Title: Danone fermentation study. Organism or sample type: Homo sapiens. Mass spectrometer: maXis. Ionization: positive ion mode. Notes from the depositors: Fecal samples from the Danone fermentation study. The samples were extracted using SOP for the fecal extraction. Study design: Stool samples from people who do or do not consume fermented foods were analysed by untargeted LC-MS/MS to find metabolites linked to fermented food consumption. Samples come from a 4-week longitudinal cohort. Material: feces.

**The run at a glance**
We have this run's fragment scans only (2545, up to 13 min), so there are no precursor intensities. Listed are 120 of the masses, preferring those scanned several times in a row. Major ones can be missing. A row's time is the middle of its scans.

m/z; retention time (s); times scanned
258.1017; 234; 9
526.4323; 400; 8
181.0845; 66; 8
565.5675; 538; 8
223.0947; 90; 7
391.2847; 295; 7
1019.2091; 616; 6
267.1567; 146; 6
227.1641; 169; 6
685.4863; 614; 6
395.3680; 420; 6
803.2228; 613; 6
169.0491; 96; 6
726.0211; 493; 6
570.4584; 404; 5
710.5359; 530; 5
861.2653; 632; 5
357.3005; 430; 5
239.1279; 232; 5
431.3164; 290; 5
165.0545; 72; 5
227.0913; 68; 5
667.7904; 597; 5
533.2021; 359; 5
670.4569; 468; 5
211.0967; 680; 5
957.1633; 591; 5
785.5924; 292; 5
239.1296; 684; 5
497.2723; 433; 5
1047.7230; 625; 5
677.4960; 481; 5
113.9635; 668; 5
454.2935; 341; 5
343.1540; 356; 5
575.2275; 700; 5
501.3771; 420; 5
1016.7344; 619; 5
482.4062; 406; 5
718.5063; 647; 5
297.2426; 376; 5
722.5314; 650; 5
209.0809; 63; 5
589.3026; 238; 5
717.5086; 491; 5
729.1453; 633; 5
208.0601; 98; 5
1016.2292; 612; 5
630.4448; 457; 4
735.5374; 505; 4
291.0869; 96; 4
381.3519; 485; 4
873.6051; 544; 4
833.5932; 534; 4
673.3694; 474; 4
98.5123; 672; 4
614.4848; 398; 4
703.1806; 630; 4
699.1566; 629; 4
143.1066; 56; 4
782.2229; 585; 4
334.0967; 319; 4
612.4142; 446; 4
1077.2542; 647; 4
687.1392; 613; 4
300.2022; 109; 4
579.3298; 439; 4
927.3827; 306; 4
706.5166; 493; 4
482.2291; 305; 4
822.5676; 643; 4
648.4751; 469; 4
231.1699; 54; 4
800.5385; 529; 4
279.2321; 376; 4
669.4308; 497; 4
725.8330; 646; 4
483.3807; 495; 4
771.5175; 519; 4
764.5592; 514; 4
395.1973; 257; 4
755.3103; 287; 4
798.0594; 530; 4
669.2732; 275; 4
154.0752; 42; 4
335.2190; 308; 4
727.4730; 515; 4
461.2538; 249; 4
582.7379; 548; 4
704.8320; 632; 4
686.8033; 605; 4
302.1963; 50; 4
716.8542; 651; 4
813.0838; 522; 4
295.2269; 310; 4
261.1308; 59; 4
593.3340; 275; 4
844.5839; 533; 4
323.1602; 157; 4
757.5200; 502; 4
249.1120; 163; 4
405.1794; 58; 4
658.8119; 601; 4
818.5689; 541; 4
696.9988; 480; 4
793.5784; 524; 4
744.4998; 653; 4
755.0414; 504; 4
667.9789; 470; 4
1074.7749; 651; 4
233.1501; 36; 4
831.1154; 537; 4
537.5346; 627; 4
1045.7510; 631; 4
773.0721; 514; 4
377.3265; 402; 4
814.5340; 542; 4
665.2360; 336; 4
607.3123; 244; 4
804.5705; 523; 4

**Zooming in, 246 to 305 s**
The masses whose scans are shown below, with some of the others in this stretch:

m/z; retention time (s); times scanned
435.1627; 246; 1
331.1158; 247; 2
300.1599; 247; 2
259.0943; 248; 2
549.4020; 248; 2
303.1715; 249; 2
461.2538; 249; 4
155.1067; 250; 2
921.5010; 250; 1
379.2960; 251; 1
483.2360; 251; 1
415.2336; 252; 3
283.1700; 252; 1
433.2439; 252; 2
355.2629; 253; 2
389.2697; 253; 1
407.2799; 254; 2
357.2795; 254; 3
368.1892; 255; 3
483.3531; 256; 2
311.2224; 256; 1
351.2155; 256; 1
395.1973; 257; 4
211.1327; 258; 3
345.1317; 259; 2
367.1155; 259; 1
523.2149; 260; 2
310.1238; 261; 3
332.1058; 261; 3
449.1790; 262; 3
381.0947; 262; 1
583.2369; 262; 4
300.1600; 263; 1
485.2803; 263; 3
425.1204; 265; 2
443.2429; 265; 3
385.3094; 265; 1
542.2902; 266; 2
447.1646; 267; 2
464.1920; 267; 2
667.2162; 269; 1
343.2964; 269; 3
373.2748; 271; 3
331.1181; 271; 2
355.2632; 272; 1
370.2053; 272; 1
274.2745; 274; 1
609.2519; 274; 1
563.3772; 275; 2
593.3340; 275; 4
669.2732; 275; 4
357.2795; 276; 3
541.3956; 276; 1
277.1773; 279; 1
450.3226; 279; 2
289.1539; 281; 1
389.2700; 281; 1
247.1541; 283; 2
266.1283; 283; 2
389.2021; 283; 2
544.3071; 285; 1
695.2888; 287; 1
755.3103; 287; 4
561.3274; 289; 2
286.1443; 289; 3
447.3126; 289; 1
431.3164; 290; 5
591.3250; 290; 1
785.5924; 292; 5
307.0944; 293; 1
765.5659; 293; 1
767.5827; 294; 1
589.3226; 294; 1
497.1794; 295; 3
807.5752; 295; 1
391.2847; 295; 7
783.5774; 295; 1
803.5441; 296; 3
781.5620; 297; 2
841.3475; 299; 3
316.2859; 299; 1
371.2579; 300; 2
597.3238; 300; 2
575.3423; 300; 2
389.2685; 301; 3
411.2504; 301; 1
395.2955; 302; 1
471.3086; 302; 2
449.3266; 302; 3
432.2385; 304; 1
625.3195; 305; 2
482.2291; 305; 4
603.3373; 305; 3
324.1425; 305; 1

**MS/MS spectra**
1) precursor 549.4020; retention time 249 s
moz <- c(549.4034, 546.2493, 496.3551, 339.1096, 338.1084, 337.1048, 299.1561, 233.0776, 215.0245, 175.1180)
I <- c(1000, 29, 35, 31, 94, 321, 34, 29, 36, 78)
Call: No annotation.

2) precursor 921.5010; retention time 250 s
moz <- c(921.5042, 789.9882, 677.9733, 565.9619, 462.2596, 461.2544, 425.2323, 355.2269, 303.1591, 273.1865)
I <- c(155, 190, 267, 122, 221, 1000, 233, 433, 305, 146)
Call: Tentative composition C52H73O14+.
Fragment ions:
303.1591 C18H23O4+
355.2269 C23H31O3+
425.2323 C26H33O5+
461.2544 C26H37O7+
921.5042 precursor

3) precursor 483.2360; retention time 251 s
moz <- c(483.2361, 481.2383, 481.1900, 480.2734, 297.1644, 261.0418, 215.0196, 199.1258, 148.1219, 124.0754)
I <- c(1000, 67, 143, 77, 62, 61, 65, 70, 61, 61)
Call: Composition C26H36NaO7+; not identified further. This ion alone may not settle the call.

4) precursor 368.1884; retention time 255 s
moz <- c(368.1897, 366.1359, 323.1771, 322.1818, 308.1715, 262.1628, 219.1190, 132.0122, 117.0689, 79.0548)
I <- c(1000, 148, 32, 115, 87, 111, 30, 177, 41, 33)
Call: Tentative composition C19H30NO4S+. This spectrum alone may not be enough to confirm it.

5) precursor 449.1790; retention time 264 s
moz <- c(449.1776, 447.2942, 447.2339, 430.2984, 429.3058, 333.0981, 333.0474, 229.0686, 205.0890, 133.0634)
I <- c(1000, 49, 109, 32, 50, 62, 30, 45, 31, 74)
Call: Tentative composition C21H30NaO9+. A better scan would help confirm this.

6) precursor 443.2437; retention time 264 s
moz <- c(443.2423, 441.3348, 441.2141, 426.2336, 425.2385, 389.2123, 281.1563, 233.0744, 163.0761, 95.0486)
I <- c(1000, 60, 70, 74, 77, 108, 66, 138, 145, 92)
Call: Tentative composition C26H35O6+.

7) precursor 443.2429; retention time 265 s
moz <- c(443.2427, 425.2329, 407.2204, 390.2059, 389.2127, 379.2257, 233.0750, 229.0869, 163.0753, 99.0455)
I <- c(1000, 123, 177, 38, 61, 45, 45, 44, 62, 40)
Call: Composition C26H35O6+; not identified further.

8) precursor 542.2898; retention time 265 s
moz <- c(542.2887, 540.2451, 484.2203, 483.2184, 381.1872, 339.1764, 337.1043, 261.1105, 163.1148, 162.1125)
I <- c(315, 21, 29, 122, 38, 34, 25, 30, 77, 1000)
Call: Low-mass fragments fit 162.1125 C7H16NO3+. Ranked ion formulas (unconfirmed): C26H44N3O7S+ 0.11.

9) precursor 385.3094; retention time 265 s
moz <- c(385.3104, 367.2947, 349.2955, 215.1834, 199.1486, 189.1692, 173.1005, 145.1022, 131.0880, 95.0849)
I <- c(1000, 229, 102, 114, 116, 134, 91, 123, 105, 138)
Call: Composition C26H41O2+; not identified further. A better scan would help confirm this.

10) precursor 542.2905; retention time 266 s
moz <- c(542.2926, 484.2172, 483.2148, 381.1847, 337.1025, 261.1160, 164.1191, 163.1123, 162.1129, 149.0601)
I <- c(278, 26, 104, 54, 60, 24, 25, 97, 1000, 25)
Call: Low-mass fragments fit 163.1123 C11H15O+, 162.1129 C7H16NO3+.

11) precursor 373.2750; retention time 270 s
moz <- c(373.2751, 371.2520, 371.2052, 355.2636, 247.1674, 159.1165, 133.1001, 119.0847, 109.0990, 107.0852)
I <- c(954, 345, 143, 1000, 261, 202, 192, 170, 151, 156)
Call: Tentative composition C24H37O3+.
Fragment ions:
107.0852 C8H11+
119.0847 C9H11+
159.1165 C12H15+
355.2636 C24H35O2+
373.2751 precursor

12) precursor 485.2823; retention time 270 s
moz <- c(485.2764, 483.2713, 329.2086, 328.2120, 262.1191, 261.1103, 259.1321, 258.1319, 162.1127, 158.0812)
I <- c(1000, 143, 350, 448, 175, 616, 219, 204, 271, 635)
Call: Low-mass fragments fit 162.1127 C7H16NO3+, 158.0812 C7H12NO3+.

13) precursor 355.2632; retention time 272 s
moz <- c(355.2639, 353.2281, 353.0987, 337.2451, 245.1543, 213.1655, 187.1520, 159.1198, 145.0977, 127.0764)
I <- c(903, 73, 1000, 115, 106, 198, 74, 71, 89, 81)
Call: Tentative composition C24H35O2+.

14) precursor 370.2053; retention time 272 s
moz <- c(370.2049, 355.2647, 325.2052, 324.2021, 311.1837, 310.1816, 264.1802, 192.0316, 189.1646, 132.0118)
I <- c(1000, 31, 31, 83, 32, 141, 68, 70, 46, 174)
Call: Tentative composition C19H32NO4S+. A better scan would help confirm this.

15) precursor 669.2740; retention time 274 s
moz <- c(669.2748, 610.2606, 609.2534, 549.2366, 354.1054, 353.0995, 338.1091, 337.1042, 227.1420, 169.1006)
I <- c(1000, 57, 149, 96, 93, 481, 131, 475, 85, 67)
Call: Tentative composition C30H46NaO15+.
Fragment ions:
169.1006 C13H13+
669.2748 precursor

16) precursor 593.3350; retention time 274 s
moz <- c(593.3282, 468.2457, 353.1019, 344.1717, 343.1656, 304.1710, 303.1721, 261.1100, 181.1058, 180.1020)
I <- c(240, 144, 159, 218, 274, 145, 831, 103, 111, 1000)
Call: [M+H]+ of C33H44N4O6; best candidate, uncertain: Urobilinogen, CCC1=C(C)C(Cc2[nH]c(Cc3[nH]c(CC4NC(=O)C(C)=C4CC)c(C)c3CCC(=O)O)c(CCC(=O)O)c2C)NC1=O. Class: Tetrapyrroles and derivatives.
Chance of each structure for C33H44N4O6 [M+H]+:
Urobilinogen, CCC1=C(C)C(Cc2[nH]c(Cc3[nH]c(CC4NC(=O)C(C)=C4CC)c(C)c3CCC(=O)O)c(CCC(=O)O)c2C)NC1=O (0.62)
CCC1=C(C)C(Cc2[nH]c(Cc3[nH]c(CC4NC(=O)C(CC)=C4C)c(C)c3CCC(=O)O)c(CCC(=O)O)c2C)NC1=O (0.06)
not listed (0.32)
Fragment ions:
180.1020 C10H14NO2+
261.1100 C13H15N3O3+•
303.1721 C20H21N3+•
343.1656 C19H23N2O4+
353.1019 C20H17O6+
593.3282 precursor

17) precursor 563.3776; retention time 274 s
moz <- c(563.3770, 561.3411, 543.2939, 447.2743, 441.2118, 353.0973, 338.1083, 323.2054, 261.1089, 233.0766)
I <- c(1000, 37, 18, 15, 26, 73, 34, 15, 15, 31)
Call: Composition C27H56NaO10+; not identified further. This ion alone may not settle the call.

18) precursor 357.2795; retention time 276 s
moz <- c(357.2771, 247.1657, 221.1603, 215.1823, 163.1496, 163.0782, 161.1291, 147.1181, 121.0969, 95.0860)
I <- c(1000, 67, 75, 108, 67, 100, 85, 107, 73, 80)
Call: Tentative composition C24H37O2+.

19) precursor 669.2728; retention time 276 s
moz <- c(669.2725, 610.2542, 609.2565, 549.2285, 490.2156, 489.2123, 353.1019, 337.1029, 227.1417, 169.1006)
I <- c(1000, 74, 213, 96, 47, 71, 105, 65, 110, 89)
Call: Tentative composition C30H46NaO15+.

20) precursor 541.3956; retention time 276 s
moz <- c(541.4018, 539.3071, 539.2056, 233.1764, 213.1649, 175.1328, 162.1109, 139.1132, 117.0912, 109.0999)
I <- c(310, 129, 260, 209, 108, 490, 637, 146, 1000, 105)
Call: Likely PPG (9), CC(O)COC(C)COC(C)COC(C)COC(C)COC(C)COC(C)COC(C)COC(C)CO (C27H56O10, [M+H]+).

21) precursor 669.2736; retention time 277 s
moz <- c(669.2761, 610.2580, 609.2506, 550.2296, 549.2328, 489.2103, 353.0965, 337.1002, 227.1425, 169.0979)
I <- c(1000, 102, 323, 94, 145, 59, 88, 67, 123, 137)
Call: Tentative composition C30H46NaO15+. A better scan would help confirm this.
Fragment ions:
227.1425 C16H19O+
489.2103 C24H34NaO9+
549.2328 C28H37O11+
609.2506 C28H42NaO13+
610.2580 C28H43NaO13+•
669.2761 precursor

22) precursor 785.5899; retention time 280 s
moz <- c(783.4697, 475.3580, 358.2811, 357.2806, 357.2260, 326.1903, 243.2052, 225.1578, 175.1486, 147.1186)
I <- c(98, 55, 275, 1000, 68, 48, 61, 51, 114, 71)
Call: Composition C48H81O8+; not identified further. A better scan would help confirm this.

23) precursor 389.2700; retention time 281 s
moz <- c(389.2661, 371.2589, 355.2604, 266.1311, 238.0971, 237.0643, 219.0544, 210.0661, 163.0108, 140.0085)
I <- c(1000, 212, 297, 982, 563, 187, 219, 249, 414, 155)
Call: Mass differences fit H2O to 371.2589.

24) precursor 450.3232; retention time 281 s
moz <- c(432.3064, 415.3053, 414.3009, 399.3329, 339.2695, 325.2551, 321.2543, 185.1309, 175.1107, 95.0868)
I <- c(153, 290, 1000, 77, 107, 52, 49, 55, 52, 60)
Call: [M+H]+ of C26H43NO5; best candidate, uncertain: glycodeoxycholic acid, CC(CCC(=O)NCC(=O)O)C1CCC2C3CCC4CC(O)CCC4(C)C3CC(O)C12C. Class: Steroids and steroid derivatives. A better scan would help confirm this.
Chance of each structure for C26H43NO5 [M+H]+:
glycodeoxycholic acid, CC(CCC(=O)NCC(=O)O)C1CCC2C3CCC4CC(O)CCC4(C)C3CC(O)C12C (0.52)
not listed (0.48)
Fragment ions:
339.2695 C24H35O+
414.3009 C26H40NO3+

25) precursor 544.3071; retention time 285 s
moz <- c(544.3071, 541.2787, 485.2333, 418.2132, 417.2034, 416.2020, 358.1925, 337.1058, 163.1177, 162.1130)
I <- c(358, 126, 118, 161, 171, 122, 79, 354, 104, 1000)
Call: Mass differences fit C3H9N to 485.2333. Low-mass fragments fit 162.1130 C7H16NO3+.

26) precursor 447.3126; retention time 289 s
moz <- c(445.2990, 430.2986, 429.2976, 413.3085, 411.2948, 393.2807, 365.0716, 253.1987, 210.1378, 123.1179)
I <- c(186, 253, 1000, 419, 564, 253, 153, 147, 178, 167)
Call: Composition C27H43O5+; not identified further. A better scan would help confirm this.

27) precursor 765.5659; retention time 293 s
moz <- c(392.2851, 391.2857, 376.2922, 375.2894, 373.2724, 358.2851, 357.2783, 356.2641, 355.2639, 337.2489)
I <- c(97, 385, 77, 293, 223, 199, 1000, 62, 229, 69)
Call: Tentative composition C48H77O7+.
Fragment ions:
355.2639 C24H35O2+
357.2783 C24H37O2+
375.2894 C24H39O3+
391.2857 C24H39O4+

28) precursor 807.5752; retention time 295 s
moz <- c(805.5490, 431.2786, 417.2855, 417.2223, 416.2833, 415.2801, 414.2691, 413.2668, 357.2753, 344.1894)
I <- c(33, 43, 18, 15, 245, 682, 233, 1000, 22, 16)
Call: Composition C48H80NaO8+; not identified further.

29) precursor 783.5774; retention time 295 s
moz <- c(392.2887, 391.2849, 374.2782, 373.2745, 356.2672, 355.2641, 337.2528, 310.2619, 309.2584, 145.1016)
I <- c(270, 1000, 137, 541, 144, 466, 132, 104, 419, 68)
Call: [M+H]+ of C48H78O8; a weak lead is CC(CCC(=O)O)C1CCC2C3C(O)CC4CC(OC(=O)CCC(C)C5CCC6C7C(O)CC8CC(O)CCC8(C)C7CC(O)C56C)CCC4(C)C3CCC12C or something close to it. A better scan would help confirm this.
Chance of each structure for C48H78O8 [M+H]+:
CC(CCC(=O)O)C1CCC2C3C(O)CC4CC(OC(=O)CCC(C)C5CCC6C7C(O)CC8CC(O)CCC8(C)C7CC(O)C56C)CCC4(C)C3CCC12C (0.27)
CC(CCC(=O)OC1CCC2(C)C(C1)CC(O)C1C2CC(O)C2(C)C(C(C)CCC(=O)O)CCC12)C1CCC2C3CCC4CC(O)CCC4(C)C3CC(O)C12C (0.07)
CC(CCC(=O)OC1CCC2(C)C(C1)CC(O)C1C2CC(O)C2(C)C(C(C)CCC(=O)O)CCC12)C1CCC2C3C(O)CC4CC(O)CCC4(C)C3CCC12C (0.05)
not listed (0.61)
Fragment ions:
145.1016 C11H13+
309.2584 C23H33+
337.2528 C24H33O+
355.2641 C24H35O2+
373.2745 C24H37O3+
391.2849 C24H39O4+

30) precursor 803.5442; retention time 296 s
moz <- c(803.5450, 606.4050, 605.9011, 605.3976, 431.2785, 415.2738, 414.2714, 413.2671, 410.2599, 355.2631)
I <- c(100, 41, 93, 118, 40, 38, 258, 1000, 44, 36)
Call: Composition C48H76NaO8+; not identified further. Class: Steroids and steroid derivatives.
Fragment ions:
413.2671 C24H38NaO4+
803.5450 precursor

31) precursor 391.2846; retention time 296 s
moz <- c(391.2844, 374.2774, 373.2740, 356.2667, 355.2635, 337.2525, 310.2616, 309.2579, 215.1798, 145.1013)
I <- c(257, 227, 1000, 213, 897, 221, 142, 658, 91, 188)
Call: Putatively 12-Ketolithocholic acid (C24H38O4, [M+H]+): CC(CCC(=O)O)C1CCC2C3CCC4CC(O)CCC4(C)C3CC(=O)C12C. Compound class: Lipids and lipid-like molecules > Steroids and steroid derivatives.
Fragment ions:
145.1013 C11H13+
215.1798 C16H23+
309.2579 C23H33+
337.2525 C24H33O+
355.2635 C24H35O2+
373.2740 C24H37O3+
391.2844 precursor

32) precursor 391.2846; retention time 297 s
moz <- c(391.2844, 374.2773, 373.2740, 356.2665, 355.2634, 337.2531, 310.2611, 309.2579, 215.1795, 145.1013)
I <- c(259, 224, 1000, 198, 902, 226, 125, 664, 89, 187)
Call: Putatively 12-Ketolithocholic acid (C24H38O4, [M+H]+): CC(CCC(=O)O)C1CCC2C3CCC4CC(O)CCC4(C)C3CC(=O)C12C. (Steroids and steroid derivatives).
Fragment ions:
145.1013 C11H13+
215.1795 C16H23+
309.2579 C23H33+
337.2531 C24H33O+
355.2634 C24H35O2+
373.2740 C24H37O3+
391.2844 precursor

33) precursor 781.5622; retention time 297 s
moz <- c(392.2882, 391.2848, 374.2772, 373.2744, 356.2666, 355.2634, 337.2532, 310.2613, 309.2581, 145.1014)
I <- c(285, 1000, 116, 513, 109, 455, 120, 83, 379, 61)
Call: Comes out with scan 31, and together they fit one molecule, C24H38O4, as [M+H]+ there and [2M+H]+ here. That would make the ion C48H77O8+.
Fragment ions:
145.1014 C11H13+
309.2581 C23H33+
337.2532 C24H33O+
355.2634 C24H35O2+
373.2744 C24H37O3+
391.2848 C24H39O4+

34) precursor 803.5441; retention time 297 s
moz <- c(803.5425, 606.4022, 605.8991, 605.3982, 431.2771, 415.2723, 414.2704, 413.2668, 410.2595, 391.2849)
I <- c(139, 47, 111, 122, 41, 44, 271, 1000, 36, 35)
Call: Comes out with scan 31, and together they fit one molecule, C24H38O4, as [M+H]+ there and [2M+Na]+ here. That would make the ion C48H76NaO8+.
Fragment ions:
413.2668 C24H38NaO4+
431.2771 C24H40NaO5+
803.5425 precursor

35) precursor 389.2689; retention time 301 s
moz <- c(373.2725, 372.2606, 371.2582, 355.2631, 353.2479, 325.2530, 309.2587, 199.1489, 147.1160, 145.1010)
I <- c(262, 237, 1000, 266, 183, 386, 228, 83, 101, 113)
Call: Composition C24H37O4+; not identified further. Class: Steroids and steroid derivatives.
Chance of each structure for C24H36O4 [M+H]+:
3,12-Diketocholanic acid, CC(CCC(=O)O)C1CCC2C3CCC4CC(=O)CCC4(C)C3CC(=O)C12C (0.20)
not listed (0.80)
Fragment ions:
145.1010 C11H13+
147.1160 C11H15+
199.1489 C15H19+
309.2587 C23H33+
325.2530 C23H33O+
353.2479 C24H33O2+
371.2582 C24H35O3+

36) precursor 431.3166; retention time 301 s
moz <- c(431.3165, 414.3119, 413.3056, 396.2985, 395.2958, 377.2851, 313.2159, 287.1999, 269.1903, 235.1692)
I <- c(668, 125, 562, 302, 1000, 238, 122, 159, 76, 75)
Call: Composition C27H43O4+; not identified further. Class: Steroids and steroid derivatives.
Fragment ions:
235.1692 C15H23O2+
269.1903 C19H25O+
287.1999 C19H27O2+
313.2159 C21H29O2+
377.2851 C27H37O+
395.2958 C27H39O2+
413.3056 C27H41O3+
431.3165 precursor

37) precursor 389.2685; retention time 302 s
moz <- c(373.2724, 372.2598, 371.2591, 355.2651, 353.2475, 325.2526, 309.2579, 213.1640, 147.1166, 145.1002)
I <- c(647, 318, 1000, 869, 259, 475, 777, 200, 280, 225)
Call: Composition C24H37O4+; not identified further. Class: Steroids and steroid derivatives.
Chance of each structure for C24H36O4 [M+H]+:
3,12-Diketocholanic acid, CC(CCC(=O)O)C1CCC2C3CCC4CC(=O)CCC4(C)C3CC(=O)C12C (0.20)
not listed (0.80)
Fragment ions:
145.1002 C11H13+
147.1166 C11H15+
213.1640 C16H21+
309.2579 C23H33+
325.2526 C23H33O+
353.2475 C24H33O2+
371.2591 C24H35O3+

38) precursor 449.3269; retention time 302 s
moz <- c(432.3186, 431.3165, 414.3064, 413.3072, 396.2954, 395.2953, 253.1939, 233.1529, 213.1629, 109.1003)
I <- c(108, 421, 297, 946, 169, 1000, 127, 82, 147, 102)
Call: Composition C27H45O5+; not identified further. Class: Steroids and steroid derivatives.
Fragment ions:
109.1003 C8H13+
213.1629 C16H21+
233.1529 C15H21O2+
395.2953 C27H39O2+
431.3165 C27H43O4+

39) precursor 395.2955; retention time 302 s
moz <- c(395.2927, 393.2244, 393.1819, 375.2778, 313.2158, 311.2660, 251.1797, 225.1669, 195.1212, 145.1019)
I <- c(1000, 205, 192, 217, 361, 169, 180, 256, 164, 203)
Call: Tentative composition C27H39O2+. May be an in-source fragment.

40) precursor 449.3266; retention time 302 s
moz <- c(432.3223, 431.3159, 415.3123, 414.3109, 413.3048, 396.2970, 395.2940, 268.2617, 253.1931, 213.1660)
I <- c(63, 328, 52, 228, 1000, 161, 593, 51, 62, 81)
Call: Composition C27H45O5+; not identified further. Class: Steroids and steroid derivatives.
Fragment ions:
395.2940 C27H39O2+
413.3048 C27H41O3+
431.3159 C27H43O4+

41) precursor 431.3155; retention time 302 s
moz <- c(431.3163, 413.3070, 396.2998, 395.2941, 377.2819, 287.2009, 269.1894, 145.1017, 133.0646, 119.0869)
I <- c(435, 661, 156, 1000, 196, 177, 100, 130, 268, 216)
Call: Composition C27H43O4+; not identified further. Class: Steroids and steroid derivatives.
Fragment ions:
133.0646 C9H9O+
145.1017 C11H13+
269.1894 C19H25O+
287.2009 C19H27O2+
395.2941 C27H39O2+
431.3163 precursor

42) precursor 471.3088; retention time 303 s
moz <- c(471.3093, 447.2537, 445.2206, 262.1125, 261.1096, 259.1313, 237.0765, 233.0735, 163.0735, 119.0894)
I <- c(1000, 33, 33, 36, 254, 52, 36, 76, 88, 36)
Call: Composition C27H44NaO5+; not identified further. This ion alone may not settle the call.
Fragment ions:
163.0735 C8H12NaO2+
237.0765 C12H13O5+
259.1313 C14H20NaO3+
261.1096 C13H18NaO4+
471.3093 precursor

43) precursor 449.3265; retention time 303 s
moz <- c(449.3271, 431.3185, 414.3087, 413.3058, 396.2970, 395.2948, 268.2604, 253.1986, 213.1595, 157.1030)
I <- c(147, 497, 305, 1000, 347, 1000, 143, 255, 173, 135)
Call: Composition C27H45O5+; not identified further. A better scan would help confirm this.

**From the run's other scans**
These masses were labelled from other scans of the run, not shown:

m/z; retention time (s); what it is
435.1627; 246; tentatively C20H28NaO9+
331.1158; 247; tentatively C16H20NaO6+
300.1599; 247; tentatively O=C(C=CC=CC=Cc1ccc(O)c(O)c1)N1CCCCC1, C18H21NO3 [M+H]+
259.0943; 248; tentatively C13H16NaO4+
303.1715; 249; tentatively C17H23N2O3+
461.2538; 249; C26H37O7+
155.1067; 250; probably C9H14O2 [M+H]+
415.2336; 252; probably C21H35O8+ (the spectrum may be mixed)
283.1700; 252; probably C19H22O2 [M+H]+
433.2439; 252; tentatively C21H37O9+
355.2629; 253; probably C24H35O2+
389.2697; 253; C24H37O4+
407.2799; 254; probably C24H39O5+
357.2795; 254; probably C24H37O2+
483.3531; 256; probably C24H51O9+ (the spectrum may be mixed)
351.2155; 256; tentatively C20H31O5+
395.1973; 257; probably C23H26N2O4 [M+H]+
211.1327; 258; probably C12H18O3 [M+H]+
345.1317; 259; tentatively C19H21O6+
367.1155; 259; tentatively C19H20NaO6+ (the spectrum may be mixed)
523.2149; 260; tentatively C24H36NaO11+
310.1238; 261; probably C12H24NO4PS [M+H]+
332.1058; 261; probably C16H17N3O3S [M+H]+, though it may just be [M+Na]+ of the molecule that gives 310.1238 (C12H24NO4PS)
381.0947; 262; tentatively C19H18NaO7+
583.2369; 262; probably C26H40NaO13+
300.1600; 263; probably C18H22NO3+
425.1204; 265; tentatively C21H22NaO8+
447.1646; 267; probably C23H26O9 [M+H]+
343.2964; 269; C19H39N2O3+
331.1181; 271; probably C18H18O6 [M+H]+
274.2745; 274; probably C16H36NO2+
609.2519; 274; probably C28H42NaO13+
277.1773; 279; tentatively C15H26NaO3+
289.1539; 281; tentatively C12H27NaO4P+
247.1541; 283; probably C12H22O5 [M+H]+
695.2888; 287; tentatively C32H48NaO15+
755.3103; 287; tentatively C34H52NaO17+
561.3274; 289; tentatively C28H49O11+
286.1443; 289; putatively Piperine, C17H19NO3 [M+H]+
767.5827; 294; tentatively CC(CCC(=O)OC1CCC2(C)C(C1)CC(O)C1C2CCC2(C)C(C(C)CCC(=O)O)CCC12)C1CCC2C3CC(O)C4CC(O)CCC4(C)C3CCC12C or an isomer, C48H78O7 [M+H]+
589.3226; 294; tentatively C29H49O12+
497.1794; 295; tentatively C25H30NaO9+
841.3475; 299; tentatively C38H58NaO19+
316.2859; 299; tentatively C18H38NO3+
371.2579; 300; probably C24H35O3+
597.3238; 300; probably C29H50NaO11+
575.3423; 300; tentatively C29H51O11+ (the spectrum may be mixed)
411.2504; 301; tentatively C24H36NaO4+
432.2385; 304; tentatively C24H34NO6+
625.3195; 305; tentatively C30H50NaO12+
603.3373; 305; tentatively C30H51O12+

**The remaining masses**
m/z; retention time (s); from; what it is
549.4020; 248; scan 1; unassigned
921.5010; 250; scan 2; tentatively C52H73O14+
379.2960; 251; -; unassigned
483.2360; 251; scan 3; probably C26H36NaO7+
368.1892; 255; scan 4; tentatively C19H30NO4S+
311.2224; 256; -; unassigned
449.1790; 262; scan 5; tentatively C21H30NaO9+
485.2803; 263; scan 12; unassigned
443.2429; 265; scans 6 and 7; tentatively C26H35O6+
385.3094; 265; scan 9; probably C26H41O2+
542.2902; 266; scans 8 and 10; unassigned
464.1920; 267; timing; probably [M+NH4]+ of the molecule that gives 447.1646 (C23H26O9)
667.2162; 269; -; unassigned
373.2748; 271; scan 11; tentatively C24H37O3+
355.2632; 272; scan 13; tentatively C24H35O2+
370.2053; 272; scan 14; tentatively C19H32NO4S+
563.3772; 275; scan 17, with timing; probably [M+Na]+ of the molecule that gives 541.3956 (likely PPG (9)), usually a lab contaminant
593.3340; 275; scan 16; tentatively Urobilinogen, C33H44N4O6 [M+H]+
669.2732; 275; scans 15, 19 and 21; tentatively C30H46NaO15+
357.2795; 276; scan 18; tentatively C24H37O2+
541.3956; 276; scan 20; likely PPG (9), C27H56O10 [M+H]+, usually a lab contaminant
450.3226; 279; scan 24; tentatively glycodeoxycholic acid, C26H43NO5 [M+H]+
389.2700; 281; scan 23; unassigned
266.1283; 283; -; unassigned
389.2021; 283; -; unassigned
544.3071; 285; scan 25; unassigned
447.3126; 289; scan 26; probably C27H43O5+
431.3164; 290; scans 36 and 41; C27H43O4+
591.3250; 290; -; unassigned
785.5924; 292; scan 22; probably C48H81O8+
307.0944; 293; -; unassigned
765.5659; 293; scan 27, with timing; probably [M+H-H2O]+ of the molecule that gives 783.5774 (C48H78O8)
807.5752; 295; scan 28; probably C48H80NaO8+
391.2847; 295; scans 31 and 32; putatively 12-Ketolithocholic acid, C24H38O4 [M+H]+
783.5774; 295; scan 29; tentatively CC(CCC(=O)O)C1CCC2C3C(O)CC4CC(OC(=O)CCC(C)C5CCC6C7C(O)CC8CC(O)CCC8(C)C7CC(O)C56C)CCC4(C)C3CCC12C or an isomer, C48H78O8 [M+H]+
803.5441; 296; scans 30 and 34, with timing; probably [2M+Na]+ of the molecule that gives 391.2847 (putatively 12-Ketolithocholic acid)
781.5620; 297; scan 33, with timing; probably [2M+H]+ of the molecule that gives 391.2847 (putatively 12-Ketolithocholic acid)
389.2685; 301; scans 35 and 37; C24H37O4+
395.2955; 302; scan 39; tentatively C27H39O2+
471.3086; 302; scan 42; probably C27H44NaO5+
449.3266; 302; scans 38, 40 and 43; C27H45O5+
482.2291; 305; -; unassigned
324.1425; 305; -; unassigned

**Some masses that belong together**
- At 267 s, 2 masses probably come from one molecule, C23H26O9: 447.1646 [M+H]+ and 464.1920 [M+NH4]+.
- At 276 s, 2 masses probably come from one molecule, likely PPG (9) (C27H56O10), usually a lab contaminant: 541.3956 [M+H]+ and 563.3772 [M+Na]+.
- At 295 s, 3 masses probably come from one molecule, putatively 12-Ketolithocholic acid (C24H38O4): 391.2847 [M+H]+, 781.5620 [2M+H]+ and 803.5441 [2M+Na]+.
- At 295 s, 2 masses probably come from one molecule, tentatively CC(CCC(=O)O)C1CCC2C3C(O)CC4CC(OC(=O)CCC(C)C5CCC6C7C(O)CC8CC(O)CCC8(C)C7CC(O)C56C)CCC4(C)C3CCC12C or an isomer (C48H78O8): 783.5774 [M+H]+ and 765.5659 [M+H-H2O]+.